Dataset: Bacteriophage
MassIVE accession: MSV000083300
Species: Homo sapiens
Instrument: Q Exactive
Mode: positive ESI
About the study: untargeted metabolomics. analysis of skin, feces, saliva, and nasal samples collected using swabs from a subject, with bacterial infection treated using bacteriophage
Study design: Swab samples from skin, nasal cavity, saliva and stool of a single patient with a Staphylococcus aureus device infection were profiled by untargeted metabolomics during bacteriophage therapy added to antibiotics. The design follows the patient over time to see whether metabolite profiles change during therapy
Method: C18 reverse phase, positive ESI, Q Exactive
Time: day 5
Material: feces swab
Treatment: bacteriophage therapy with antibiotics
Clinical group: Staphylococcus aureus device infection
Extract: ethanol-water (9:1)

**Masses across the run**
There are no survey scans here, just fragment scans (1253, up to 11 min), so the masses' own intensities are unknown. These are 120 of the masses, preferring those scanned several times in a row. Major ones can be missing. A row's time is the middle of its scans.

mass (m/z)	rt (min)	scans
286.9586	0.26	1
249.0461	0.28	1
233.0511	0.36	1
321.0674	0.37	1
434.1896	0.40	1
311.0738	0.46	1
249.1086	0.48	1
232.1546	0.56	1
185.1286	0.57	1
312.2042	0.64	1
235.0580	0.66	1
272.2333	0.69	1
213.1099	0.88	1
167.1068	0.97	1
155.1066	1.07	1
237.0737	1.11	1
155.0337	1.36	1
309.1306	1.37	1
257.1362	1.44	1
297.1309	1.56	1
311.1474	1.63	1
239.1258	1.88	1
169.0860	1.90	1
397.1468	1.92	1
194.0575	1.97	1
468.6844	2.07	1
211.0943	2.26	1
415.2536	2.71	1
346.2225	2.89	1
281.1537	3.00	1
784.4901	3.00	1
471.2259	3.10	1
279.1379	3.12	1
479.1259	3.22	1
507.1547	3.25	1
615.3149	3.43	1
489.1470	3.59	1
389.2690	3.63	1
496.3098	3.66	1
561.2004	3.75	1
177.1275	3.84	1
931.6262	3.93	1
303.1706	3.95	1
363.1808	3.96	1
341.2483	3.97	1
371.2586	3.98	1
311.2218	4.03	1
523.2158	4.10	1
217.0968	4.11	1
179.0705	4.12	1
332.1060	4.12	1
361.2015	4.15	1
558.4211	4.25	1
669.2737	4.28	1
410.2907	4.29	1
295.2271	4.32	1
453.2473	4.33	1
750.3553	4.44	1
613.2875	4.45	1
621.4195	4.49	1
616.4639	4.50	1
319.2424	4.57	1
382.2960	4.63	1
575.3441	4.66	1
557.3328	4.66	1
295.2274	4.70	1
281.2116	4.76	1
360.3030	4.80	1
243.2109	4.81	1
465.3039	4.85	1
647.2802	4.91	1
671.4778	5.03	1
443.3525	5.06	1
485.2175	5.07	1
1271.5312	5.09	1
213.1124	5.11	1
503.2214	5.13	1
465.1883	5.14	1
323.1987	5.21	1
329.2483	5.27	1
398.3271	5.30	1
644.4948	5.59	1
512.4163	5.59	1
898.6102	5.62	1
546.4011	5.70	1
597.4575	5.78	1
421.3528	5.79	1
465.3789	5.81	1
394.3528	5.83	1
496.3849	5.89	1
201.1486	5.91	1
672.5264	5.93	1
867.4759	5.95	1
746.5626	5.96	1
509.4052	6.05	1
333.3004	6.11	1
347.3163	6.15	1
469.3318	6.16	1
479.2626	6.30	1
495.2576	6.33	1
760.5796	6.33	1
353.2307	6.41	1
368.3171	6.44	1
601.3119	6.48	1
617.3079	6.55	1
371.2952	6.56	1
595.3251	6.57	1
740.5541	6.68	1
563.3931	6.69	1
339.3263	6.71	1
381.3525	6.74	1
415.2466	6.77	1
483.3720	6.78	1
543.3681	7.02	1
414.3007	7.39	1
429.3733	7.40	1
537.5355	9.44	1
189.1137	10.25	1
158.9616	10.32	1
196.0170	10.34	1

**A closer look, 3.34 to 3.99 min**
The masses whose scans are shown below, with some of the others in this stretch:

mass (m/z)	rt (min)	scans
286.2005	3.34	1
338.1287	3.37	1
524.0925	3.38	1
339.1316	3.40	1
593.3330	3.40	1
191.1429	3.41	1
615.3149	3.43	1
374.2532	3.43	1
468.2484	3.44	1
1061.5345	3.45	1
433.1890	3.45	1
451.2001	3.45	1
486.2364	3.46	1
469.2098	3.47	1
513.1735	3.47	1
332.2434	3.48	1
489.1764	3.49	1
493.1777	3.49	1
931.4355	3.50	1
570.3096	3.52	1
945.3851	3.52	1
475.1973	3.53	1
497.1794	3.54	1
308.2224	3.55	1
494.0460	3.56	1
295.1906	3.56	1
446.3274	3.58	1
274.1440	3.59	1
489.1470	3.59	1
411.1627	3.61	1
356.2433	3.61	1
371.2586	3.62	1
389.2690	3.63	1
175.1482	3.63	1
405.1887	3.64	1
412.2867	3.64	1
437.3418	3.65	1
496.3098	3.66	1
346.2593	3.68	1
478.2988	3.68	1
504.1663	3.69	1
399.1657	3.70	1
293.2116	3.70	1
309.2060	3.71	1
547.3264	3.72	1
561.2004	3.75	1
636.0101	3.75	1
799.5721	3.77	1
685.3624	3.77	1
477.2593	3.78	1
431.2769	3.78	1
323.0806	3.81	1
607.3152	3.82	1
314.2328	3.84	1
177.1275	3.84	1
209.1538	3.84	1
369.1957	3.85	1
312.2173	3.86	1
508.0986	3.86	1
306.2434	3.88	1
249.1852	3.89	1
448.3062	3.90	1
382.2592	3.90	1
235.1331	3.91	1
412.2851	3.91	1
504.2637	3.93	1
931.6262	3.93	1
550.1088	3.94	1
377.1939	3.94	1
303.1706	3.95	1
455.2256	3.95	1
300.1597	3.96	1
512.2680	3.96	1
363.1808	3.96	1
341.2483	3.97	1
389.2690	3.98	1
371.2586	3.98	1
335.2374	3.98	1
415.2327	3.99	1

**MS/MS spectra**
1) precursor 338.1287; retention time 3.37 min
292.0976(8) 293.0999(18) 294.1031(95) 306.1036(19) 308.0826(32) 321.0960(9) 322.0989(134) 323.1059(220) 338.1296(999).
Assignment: Tentative formulas, best first: C22H16N3O+ 0.79. If right, neutral C22H15N3O, [M+H]+. If C22H16N3O+: fragments: 322.0989 C21H12N3O+, 306.1036 C21H12N3+, 294.1031 C20H12N3+. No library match.

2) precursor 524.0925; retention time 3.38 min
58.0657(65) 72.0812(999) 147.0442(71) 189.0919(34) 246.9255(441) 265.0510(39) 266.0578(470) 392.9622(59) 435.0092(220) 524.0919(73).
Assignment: Fragments with one fitting formula: 72.0812 C4H10N+, 58.0657 C3H8N+. Tentative formulas, best first: C20H24NNaO12P+ 0.13. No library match.

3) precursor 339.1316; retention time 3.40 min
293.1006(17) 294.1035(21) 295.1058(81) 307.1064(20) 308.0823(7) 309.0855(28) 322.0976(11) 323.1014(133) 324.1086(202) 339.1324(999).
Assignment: Best ion formula, uncertain: C17H20N2NaO4+. This ion alone may not settle the call. Confidence 0.83.
Assigned peaks: 295.1058 C15H16N2NaO3+; 307.1064 C16H16N2NaO3+; 309.0855 C15H14N2NaO4+; 323.1014 C16H16N2NaO4+; 324.1086 C16H17N2NaO4+•; 339.1324 precursor

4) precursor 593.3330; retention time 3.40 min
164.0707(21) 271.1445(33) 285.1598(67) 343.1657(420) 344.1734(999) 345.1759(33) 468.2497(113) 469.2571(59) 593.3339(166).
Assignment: Likely formula C33H44N4O6 ([M+H]+, ion C33H45N4O6+). Confidence 0.74. Likely class: Tetrapyrroles and derivatives.
Assigned peaks: 285.1598 C17H21N2O2+; 343.1657 C19H23N2O4+; 344.1734 C19H24N2O4+•; 468.2497 C26H34N3O5+; 593.3339 precursor
Candidates for C33H44N4O6 [M+H]+, with the chance of each: CCC1=C(C)C(Cc2[nH]c(C=C3N=C(CC4NC(=O)C(C)C4CC)C(C)=C3CCC(=O)O)c(CCC(=O)O)c2C)NC1=O (in silico), p=16%; not listed, p=84%

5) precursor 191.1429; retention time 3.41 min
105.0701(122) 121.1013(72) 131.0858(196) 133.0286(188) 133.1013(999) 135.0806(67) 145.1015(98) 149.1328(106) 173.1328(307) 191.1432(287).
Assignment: Ion formula C13H19O+; adduct and structure open. Confidence 1.00.
Assigned peaks: 105.0701 C8H9+; 121.1013 C9H13+; 131.0858 C10H11+; 133.1013 C10H13+; 135.0806 C9H11O+; 145.1015 C11H13+; 149.1328 C11H17+; 173.1328 C13H17+; 191.1432 precursor

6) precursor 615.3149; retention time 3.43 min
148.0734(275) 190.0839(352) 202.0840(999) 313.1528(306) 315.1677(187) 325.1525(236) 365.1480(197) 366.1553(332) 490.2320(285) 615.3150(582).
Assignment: Appears at about the same time as scan 4, and together they fit one molecule, C33H44N4O6, as [M+H]+ there and [M+Na]+ here. [M+Na]+ of C33H44N4O6; best candidate, uncertain: Urobilinogen, CCC1=C(C)C(Cc2[nH]c(Cc3[nH]c(CC4NC(=O)C(C)=C4CC)c(C)c3CCC(=O)O)c(CCC(=O)O)c2C)NC1=O. Confidence 0.63. Likely class: Tetrapyrroles and derivatives.
Assigned peaks: 148.0734 C7H11NNaO+; 190.0839 C9H13NNaO2+; 202.0840 C10H13NNaO2+; 313.1528 C16H22N2NaO3+; 365.1480 C19H22N2NaO4+; 490.2320 C26H33N3NaO5+; 615.3150 precursor
Candidates for C33H44N4O6 [M+Na]+, with the chance of each: Urobilinogen, CCC1=C(C)C(Cc2[nH]c(Cc3[nH]c(CC4NC(=O)C(C)=C4CC)c(C)c3CCC(=O)O)c(CCC(=O)O)c2C)NC1=O, p=63%; CCC1=C(C)C(Cc2[nH]c(Cc3[nH]c(CC4NC(=O)C(CC)=C4C)c(C)c3CCC(=O)O)c(CCC(=O)O)c2C)NC1=O, p=4%; not listed, p=33%

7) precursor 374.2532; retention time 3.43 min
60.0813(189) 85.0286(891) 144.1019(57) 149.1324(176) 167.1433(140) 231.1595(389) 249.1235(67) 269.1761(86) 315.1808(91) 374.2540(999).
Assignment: [M+H]+ of CAR 12:1;O2, C19H35NO6 (rule-based lipid annotation).
Assigned peaks: 60.0813 C3H10N+; 85.0286 C4H5O2+; 144.1019 C7H14NO2+; 149.1324 C11H17+; 167.1433 C11H19O+; 231.1595 C12H23O4+; 269.1761 C15H25O4+; 315.1808 C16H27O6+; 374.2540 precursor

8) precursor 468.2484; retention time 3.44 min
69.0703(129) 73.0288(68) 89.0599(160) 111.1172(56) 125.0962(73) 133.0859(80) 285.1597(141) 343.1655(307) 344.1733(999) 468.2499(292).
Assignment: Fragments with one fitting formula: 133.0859 C6H13O3+, 125.0962 C8H13O+, 111.1172 C8H15+, 89.0599 C4H9O2+, 73.0288 C3H5O2+, 69.0703 C5H9+. Commonly read as 89.0599 (polyethylene glycol unit), though other structures fit. No confident formula. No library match.

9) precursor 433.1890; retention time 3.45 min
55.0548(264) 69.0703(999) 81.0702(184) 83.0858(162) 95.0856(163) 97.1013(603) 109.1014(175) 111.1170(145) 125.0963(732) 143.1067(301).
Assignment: Tentative formulas, best first: C22H30N2O5P+ 0.85. If right, neutral C22H29N2O5P, [M+H]+. If C22H30N2O5P+: fragments: 143.1067 C8H15O2+, 125.0963 C8H13O+, 111.1170 C8H15+, 109.1014 C8H13+, 97.1013 C7H13+, 95.0856 C7H11+, 83.0858 C6H11+, 81.0702 C6H9+, 69.0703 C5H9+, 55.0548 C4H7+. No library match.

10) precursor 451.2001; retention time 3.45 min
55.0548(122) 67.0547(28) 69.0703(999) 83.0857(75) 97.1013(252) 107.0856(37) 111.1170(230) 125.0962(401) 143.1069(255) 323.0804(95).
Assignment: Best ion formula, uncertain: C20H35O9S+. This ion alone may not settle the call. Confidence 0.66.
Assigned peaks: 55.0548 C4H7+; 69.0703 C5H9+; 83.0857 C6H11+; 97.1013 C7H13+; 111.1170 C8H15+; 125.0962 C8H13O+; 143.1069 C8H15O2+; 323.0804 C12H19O8S+

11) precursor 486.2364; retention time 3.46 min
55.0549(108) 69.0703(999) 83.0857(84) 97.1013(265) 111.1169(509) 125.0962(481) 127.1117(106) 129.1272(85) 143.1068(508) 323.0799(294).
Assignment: Best ion formula, uncertain: C20H40NO10S+. This ion alone may not settle the call. Confidence 0.65.
Assigned peaks: 55.0549 C4H7+; 69.0703 C5H9+; 83.0857 C6H11+; 97.1013 C7H13+; 111.1169 C8H15+; 125.0962 C8H13O+; 127.1117 C8H15O+; 129.1272 C8H17O+; 143.1068 C8H15O2+

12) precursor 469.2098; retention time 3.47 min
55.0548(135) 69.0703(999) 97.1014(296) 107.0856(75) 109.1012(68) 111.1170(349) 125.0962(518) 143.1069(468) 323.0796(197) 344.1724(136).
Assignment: Best ion formula, uncertain: C20H37O10S+. This ion alone may not settle the call. Confidence 0.63.
Assigned peaks: 55.0548 C4H7+; 69.0703 C5H9+; 97.1014 C7H13+; 107.0856 C8H11+; 109.1012 C8H13+; 111.1170 C8H15+; 125.0962 C8H13O+; 143.1069 C8H15O2+; 323.0796 C12H19O8S+

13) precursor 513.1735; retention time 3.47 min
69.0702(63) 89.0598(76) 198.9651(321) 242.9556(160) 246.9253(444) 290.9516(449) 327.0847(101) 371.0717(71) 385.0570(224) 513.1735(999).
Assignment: Fragments with one fitting formula: 89.0598 C4H9O2+, 69.0702 C5H9+. Commonly read as 89.0598 (polyethylene glycol unit), though other structures fit. No confident formula. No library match.

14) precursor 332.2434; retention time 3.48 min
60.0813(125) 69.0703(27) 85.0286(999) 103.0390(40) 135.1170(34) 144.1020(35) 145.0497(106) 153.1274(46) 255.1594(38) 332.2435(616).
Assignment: Lipid: CAR 10:0;O (C17H33NO5, [M+H]+).
Assigned peaks: 60.0813 C3H10N+; 85.0286 C4H5O2+; 103.0390 C4H7O3+; 145.0497 C6H9O4+; 153.1274 C10H17O+; 332.2435 precursor

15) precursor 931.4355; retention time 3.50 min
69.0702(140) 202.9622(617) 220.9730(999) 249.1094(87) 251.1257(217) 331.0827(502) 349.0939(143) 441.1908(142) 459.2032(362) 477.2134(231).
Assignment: Likely formula C20H38O9S ([2M+Na]+, ion C40H76NaO18S2+). This ion alone may not settle the call. Confidence 0.78.
Assigned peaks: 69.0702 C5H9+; 249.1094 C12H18NaO4+; 251.1257 C12H20NaO4+

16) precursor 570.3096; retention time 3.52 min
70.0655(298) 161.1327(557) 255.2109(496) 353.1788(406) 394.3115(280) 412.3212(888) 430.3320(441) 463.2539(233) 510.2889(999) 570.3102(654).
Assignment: Likely formula C29H47NO8S ([M+H]+, ion C29H48NO8S+). Confidence 0.95. Likely class: Steroids and steroid derivatives.
Assigned peaks: 70.0655 C4H8N+; 161.1327 C12H17+; 255.2109 C19H27+; 353.1788 C19H29O4S+; 394.3115 C27H40NO+; 412.3212 C27H42NO2+; 430.3320 C27H44NO3+; 510.2889 C27H44NO6S+; 570.3102 precursor

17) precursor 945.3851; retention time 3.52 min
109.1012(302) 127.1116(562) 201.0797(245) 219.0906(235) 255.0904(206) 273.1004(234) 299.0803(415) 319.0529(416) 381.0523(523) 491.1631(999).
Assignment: Fragments with one fitting formula: 127.1116 C8H15O+, 109.1012 C8H13+. No confident formula. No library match.

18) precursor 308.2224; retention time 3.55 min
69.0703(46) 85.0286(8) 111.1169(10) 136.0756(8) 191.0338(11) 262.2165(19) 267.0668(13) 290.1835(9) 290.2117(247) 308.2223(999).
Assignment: Likely formula C18H29NO3 ([M+H]+, ion C18H30NO3+). Confidence 0.94.
Assigned peaks: 69.0703 C5H9+; 111.1169 C8H15+; 262.2165 C17H28NO+; 290.2117 C18H28NO2+; 308.2223 precursor
Candidates for C18H29NO3 [M+H]+, with the chance of each: 1-hydroxy-12-(5-hydroxy-6-methylpyridin-2-yl)dodecan-6-one, Cc1nc(CCCCCCC(=O)CCCCCO)ccc1O, p=6%; 12-(4-hydroxyanilino)dodecanoic acid, O=C(O)CCCCCCCCCCCNc1ccc(O)cc1, p=4%; O=C(O)CC1(CN2CC3(CCCCC3)CC2=O)CCCCC1, p=3%; not listed, p=87%

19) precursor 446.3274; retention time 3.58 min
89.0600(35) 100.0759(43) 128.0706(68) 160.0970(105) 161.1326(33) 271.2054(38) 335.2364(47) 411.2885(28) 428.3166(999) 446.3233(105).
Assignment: Ion formula C27H44NO4+; adduct and structure open. Confidence 1.00. Likely class: Steroids and steroid derivatives.
Assigned peaks: 100.0759 C5H10NO+; 128.0706 C6H10NO2+; 160.0970 C7H14NO3+; 335.2364 C24H31O+; 428.3166 C27H42NO3+; 446.3233 precursor

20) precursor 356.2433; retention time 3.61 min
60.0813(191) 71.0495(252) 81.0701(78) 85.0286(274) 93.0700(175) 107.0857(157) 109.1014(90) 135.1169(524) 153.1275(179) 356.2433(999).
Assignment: [M+H]+ of CAR 12:2;O, C19H33NO5 (rule-based lipid annotation).
Assigned peaks: 60.0813 C3H10N+; 71.0495 C4H7O+; 81.0701 C6H9+; 85.0286 C4H5O2+; 93.0700 C7H9+; 107.0857 C8H11+; 109.1014 C8H13+; 135.1169 C10H15+; 153.1275 C10H17O+; 356.2433 precursor

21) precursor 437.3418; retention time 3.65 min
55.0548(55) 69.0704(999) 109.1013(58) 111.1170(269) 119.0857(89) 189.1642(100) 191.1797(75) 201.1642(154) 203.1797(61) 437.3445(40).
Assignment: Ion formula C30H45O2+; adduct and structure open. Confidence 0.99. Likely class: Prenol lipids.
Assigned peaks: 55.0548 C4H7+; 69.0704 C5H9+; 109.1013 C8H13+; 111.1170 C8H15+; 119.0857 C9H11+; 189.1642 C14H21+; 191.1797 C14H23+; 201.1642 C15H21+; 203.1797 C15H23+; 437.3445 precursor

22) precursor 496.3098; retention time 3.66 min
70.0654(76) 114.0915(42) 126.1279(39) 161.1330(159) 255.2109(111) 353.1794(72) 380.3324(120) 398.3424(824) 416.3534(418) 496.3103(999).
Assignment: Likely formula C27H45NO5S ([M+H]+, ion C27H46NO5S+). Confidence 0.97. Likely class: Steroids and steroid derivatives.
Assigned peaks: 70.0654 C4H8N+; 114.0915 C6H12NO+; 126.1279 C8H16N+; 161.1330 C12H17+; 255.2109 C19H27+; 353.1794 C19H29O4S+; 398.3424 C27H44NO+; 416.3534 C27H46NO2+; 496.3103 precursor
Candidates for C27H45NO5S [M+H]+, with the chance of each: CC1CCC2(NC1)OC1CC3C4CCC5CC(OS(=O)(=O)O)CCC5(C)C4CCC3(C)C1C2C (in silico), p=19%; not listed, p=81%

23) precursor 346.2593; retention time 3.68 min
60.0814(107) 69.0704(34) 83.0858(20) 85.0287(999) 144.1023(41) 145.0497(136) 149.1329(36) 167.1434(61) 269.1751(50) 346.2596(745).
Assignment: Level 3: CAR 11:0;O | C18H35NO5 | [M+H]+. Only the carbons, unsaturation and extra oxygens of the chain are known.
Assigned peaks: 60.0814 C3H10N+; 85.0287 C4H5O2+; 144.1023 C7H14NO2+; 145.0497 C6H9O4+; 167.1434 C11H19O+; 269.1751 C15H25O4+; 346.2596 precursor

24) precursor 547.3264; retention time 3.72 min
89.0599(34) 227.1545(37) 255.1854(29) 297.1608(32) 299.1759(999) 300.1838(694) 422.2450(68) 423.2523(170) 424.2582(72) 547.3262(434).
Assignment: Likely formula C32H42N4O4 ([M+H]+, ion C32H43N4O4+). Confidence 0.79.
Assigned peaks: 299.1759 C18H23N2O2+; 300.1838 C18H24N2O2+•; 422.2450 C25H32N3O3+; 547.3262 precursor

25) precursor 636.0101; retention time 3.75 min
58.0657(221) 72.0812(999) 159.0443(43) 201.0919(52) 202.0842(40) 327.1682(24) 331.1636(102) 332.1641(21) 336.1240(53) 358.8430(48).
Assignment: Fragments with one fitting formula: 72.0812 C4H10N+, 58.0657 C3H8N+. No confident formula. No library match.

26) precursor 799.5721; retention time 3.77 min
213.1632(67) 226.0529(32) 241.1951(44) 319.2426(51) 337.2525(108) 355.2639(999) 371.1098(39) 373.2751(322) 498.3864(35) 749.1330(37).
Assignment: Best ion formula, uncertain: C48H79O9+. This ion alone may not settle the call. Confidence 0.55.
Assigned peaks: 213.1632 C16H21+; 241.1951 C18H25+; 319.2426 C24H31+; 337.2525 C24H33O+; 355.2639 C24H35O2+; 373.2751 C24H37O3+

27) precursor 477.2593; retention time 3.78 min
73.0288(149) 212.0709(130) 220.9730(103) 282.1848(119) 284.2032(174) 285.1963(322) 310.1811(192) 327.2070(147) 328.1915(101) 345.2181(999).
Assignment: Likely formula C25H36N2O7 ([M+H]+, ion C25H37N2O7+). Confidence 0.83.
Assigned peaks: 73.0288 C3H5O2+; 212.0709 C13H10NO2+; 282.1848 C19H24NO+; 285.1963 C18H25N2O+; 310.1811 C20H24NO2+; 327.2070 C20H27N2O2+; 328.1915 C20H26NO3+; 345.2181 C20H29N2O3+

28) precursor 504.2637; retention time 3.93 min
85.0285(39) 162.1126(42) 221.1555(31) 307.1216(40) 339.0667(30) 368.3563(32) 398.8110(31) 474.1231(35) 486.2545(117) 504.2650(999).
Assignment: Losses from the precursor: H2O to 486.2545. Fragments with one fitting formula: 162.1126 C7H16NO3+, 85.0285 C4H5O2+. Tentative formulas, best first: C24H42NO8S+ 0.22. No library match.

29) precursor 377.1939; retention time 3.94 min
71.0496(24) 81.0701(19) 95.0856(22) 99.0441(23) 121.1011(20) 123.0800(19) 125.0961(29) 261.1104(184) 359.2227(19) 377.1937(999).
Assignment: Best ion formula, uncertain: C19H30NaO6+. Confidence 0.69.
Assigned peaks: 71.0496 C4H7O+; 81.0701 C6H9+; 95.0856 C7H11+; 99.0441 C5H7O2+; 121.1011 C9H13+; 123.0800 C8H11O+; 125.0961 C8H13O+; 261.1104 C13H18NaO4+; 377.1937 precursor

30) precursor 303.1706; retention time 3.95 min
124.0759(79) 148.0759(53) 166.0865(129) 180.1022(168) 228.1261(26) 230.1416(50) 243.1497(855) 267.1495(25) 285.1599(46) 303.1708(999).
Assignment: Tentatively CCC1=C(C)C(=O)NC1=Cc1[nH]c(C)c(CCC(=O)O)c1C or a related isomer (C17H22N2O3, [M+H]+). Confidence 0.52. Likely class: Tetrapyrroles and derivatives.
Assigned peaks: 124.0759 C7H10NO+; 148.0759 C9H10NO+; 166.0865 C9H12NO2+; 180.1022 C10H14NO2+; 243.1497 C15H19N2O+; 285.1599 C17H21N2O2+; 303.1708 precursor
Candidates for C17H22N2O3 [M+H]+, with the chance of each: CCC1=C(C)C(=O)NC1=Cc1[nH]c(C)c(CCC(=O)O)c1C, p=29%; CCC1=C(CC)C(=Cc2[nH]cc(CCC(=O)O)c2C)NC1=O, p=5%; CCC1=C(C)C(=O)NC1=Cc1cc(C)c(CCCC(=O)O)[nH]1, p=4%; not listed, p=62%

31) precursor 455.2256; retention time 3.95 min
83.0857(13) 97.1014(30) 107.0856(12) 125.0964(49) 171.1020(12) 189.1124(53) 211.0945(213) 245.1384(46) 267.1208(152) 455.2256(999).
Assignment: Best ion formula, uncertain: C21H36NaO9+.
Assigned peaks: 83.0857 C6H11+; 97.1014 C7H13+; 107.0856 C8H11+; 125.0964 C8H13O+; 171.1020 C9H15O3+; 189.1124 C9H17O4+; 211.0945 C9H16NaO4+; 245.1384 C12H21O5+; 267.1208 C12H20NaO5+; 455.2256 precursor

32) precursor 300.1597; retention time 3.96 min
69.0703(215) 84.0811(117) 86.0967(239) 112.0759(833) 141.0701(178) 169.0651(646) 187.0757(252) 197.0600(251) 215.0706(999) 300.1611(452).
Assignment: [M+H]+ of C18H21NO3; best candidate, uncertain: O=C(C=CC=CC=Cc1ccc(O)c(O)c1)N1CCCCC1. Confidence 0.56.
Assigned peaks: 69.0703 C5H9+; 84.0811 C5H10N+; 86.0967 C5H12N+; 112.0759 C6H10NO+; 141.0701 C11H9+; 169.0651 C12H9O+; 187.0757 C12H11O2+; 197.0600 C13H9O2+; 215.0706 C13H11O3+; 300.1611 precursor
Candidates for C18H21NO3 [M+H]+, with the chance of each: O=C(C=CC=CC=Cc1ccc(O)c(O)c1)N1CCCCC1, p=56%; not listed, p=44%

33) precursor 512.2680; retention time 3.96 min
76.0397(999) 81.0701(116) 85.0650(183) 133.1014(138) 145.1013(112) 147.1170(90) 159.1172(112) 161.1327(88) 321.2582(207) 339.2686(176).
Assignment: Likely formula C26H41NO7S ([M+H]+, ion C26H42NO7S+). Confidence 0.72. Likely class: Steroids and steroid derivatives.
Assigned peaks: 76.0397 C2H6NO2+; 81.0701 C6H9+; 85.0650 C5H9O+; 133.1014 C10H13+; 145.1013 C11H13+; 147.1170 C11H15+; 159.1172 C12H15+; 161.1327 C12H17+; 321.2582 C24H33+; 339.2686 C24H35O+
Candidates, with the chance of each: CC(CCC(=O)NCC(=O)O)C1CCC2C3CC=C4CC(OS(=O)(=O)O)CCC4(C)C3CCC12C as [M+H]+, p=27%; CC(CCC(=O)NCC(=O)O)C1CCC2C3C(O)CC4CC(OS(=O)(=O)O)CCC4(C)C3CCC12C as [M+H-H2O]+, p=5%; not listed, p=68%

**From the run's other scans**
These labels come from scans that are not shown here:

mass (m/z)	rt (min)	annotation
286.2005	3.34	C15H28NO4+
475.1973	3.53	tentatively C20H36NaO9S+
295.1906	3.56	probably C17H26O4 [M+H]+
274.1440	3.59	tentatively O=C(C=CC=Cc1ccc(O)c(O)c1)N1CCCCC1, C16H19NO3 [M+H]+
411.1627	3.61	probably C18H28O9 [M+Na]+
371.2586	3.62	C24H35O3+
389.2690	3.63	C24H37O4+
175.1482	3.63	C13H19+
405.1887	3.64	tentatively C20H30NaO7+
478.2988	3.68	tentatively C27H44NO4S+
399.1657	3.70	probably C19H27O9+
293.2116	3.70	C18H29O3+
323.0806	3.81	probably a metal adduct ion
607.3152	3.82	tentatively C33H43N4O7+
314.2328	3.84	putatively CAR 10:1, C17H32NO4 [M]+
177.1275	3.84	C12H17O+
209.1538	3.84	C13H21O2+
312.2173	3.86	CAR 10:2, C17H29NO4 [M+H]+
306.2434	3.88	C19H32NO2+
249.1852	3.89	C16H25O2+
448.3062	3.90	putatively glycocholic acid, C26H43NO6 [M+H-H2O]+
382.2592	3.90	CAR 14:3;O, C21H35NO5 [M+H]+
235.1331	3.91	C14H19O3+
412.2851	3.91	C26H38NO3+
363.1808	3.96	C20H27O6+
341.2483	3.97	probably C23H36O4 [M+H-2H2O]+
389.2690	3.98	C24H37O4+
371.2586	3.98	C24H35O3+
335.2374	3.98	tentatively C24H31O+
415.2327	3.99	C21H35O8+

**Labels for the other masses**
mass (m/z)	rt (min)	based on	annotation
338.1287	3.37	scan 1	unknown
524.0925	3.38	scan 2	unknown
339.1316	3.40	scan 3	tentatively C17H20N2NaO4+
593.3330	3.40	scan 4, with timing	probably [M+H]+ of the molecule that gives 615.3149 (tentatively Urobilinogen)
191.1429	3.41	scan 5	C13H19O+
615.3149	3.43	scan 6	tentatively Urobilinogen, C33H44N4O6 [M+Na]+
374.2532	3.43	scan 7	CAR 12:1;O2, C19H35NO6 [M+H]+
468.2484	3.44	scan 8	unknown
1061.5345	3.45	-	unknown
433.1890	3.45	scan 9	unknown
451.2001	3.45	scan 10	tentatively C20H35O9S+
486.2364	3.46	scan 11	tentatively C20H40NO10S+
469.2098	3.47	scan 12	tentatively C20H37O10S+
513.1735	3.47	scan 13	unknown
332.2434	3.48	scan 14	CAR 10:0;O, C17H33NO5 [M+H]+
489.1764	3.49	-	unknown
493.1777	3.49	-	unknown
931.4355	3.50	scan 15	probably C20H38O9S [2M+Na]+
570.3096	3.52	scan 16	probably C29H47NO8S [M+H]+
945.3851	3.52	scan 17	unknown
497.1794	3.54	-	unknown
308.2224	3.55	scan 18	probably C18H29NO3 [M+H]+
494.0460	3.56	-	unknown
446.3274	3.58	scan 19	C27H44NO4+
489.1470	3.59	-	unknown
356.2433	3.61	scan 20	CAR 12:2;O, C19H33NO5 [M+H]+
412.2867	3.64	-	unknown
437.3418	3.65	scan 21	C30H45O2+
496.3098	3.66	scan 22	probably C27H45NO5S [M+H]+
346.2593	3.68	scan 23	CAR 11:0;O, C18H35NO5 [M+H]+
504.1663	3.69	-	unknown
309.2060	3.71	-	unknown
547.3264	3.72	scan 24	probably C32H42N4O4 [M+H]+
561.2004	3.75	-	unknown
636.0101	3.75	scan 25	unknown
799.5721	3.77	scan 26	tentatively C48H79O9+
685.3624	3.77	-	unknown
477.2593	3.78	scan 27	probably C25H36N2O7 [M+H]+
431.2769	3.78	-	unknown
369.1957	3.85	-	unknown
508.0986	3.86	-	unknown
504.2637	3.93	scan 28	unknown
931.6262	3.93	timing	probably [2M+H]+ of the molecule that gives 448.3062 (putatively glycocholic acid)
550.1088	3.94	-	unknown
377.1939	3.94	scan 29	tentatively C19H30NaO6+
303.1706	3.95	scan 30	tentatively CCC1=C(C)C(=O)NC1=Cc1[nH]c(C)c(CCC(=O)O)c1C or an isomer, C17H22N2O3 [M+H]+
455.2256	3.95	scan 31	tentatively C21H36NaO9+
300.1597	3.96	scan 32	tentatively O=C(C=CC=CC=Cc1ccc(O)c(O)c1)N1CCCCC1, C18H21NO3 [M+H]+
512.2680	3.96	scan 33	probably C26H41NO7S [M+H]+

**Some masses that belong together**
- At 3.43 min, 2 masses probably come from one molecule, tentatively Urobilinogen (C33H44N4O6): 615.3149 [M+Na]+ and 593.3330 [M+H]+.
- At 3.90 min, 2 masses probably come from one molecule, putatively glycocholic acid (C26H43NO6): 448.3062 [M+H-H2O]+ and 931.6262 [2M+H]+.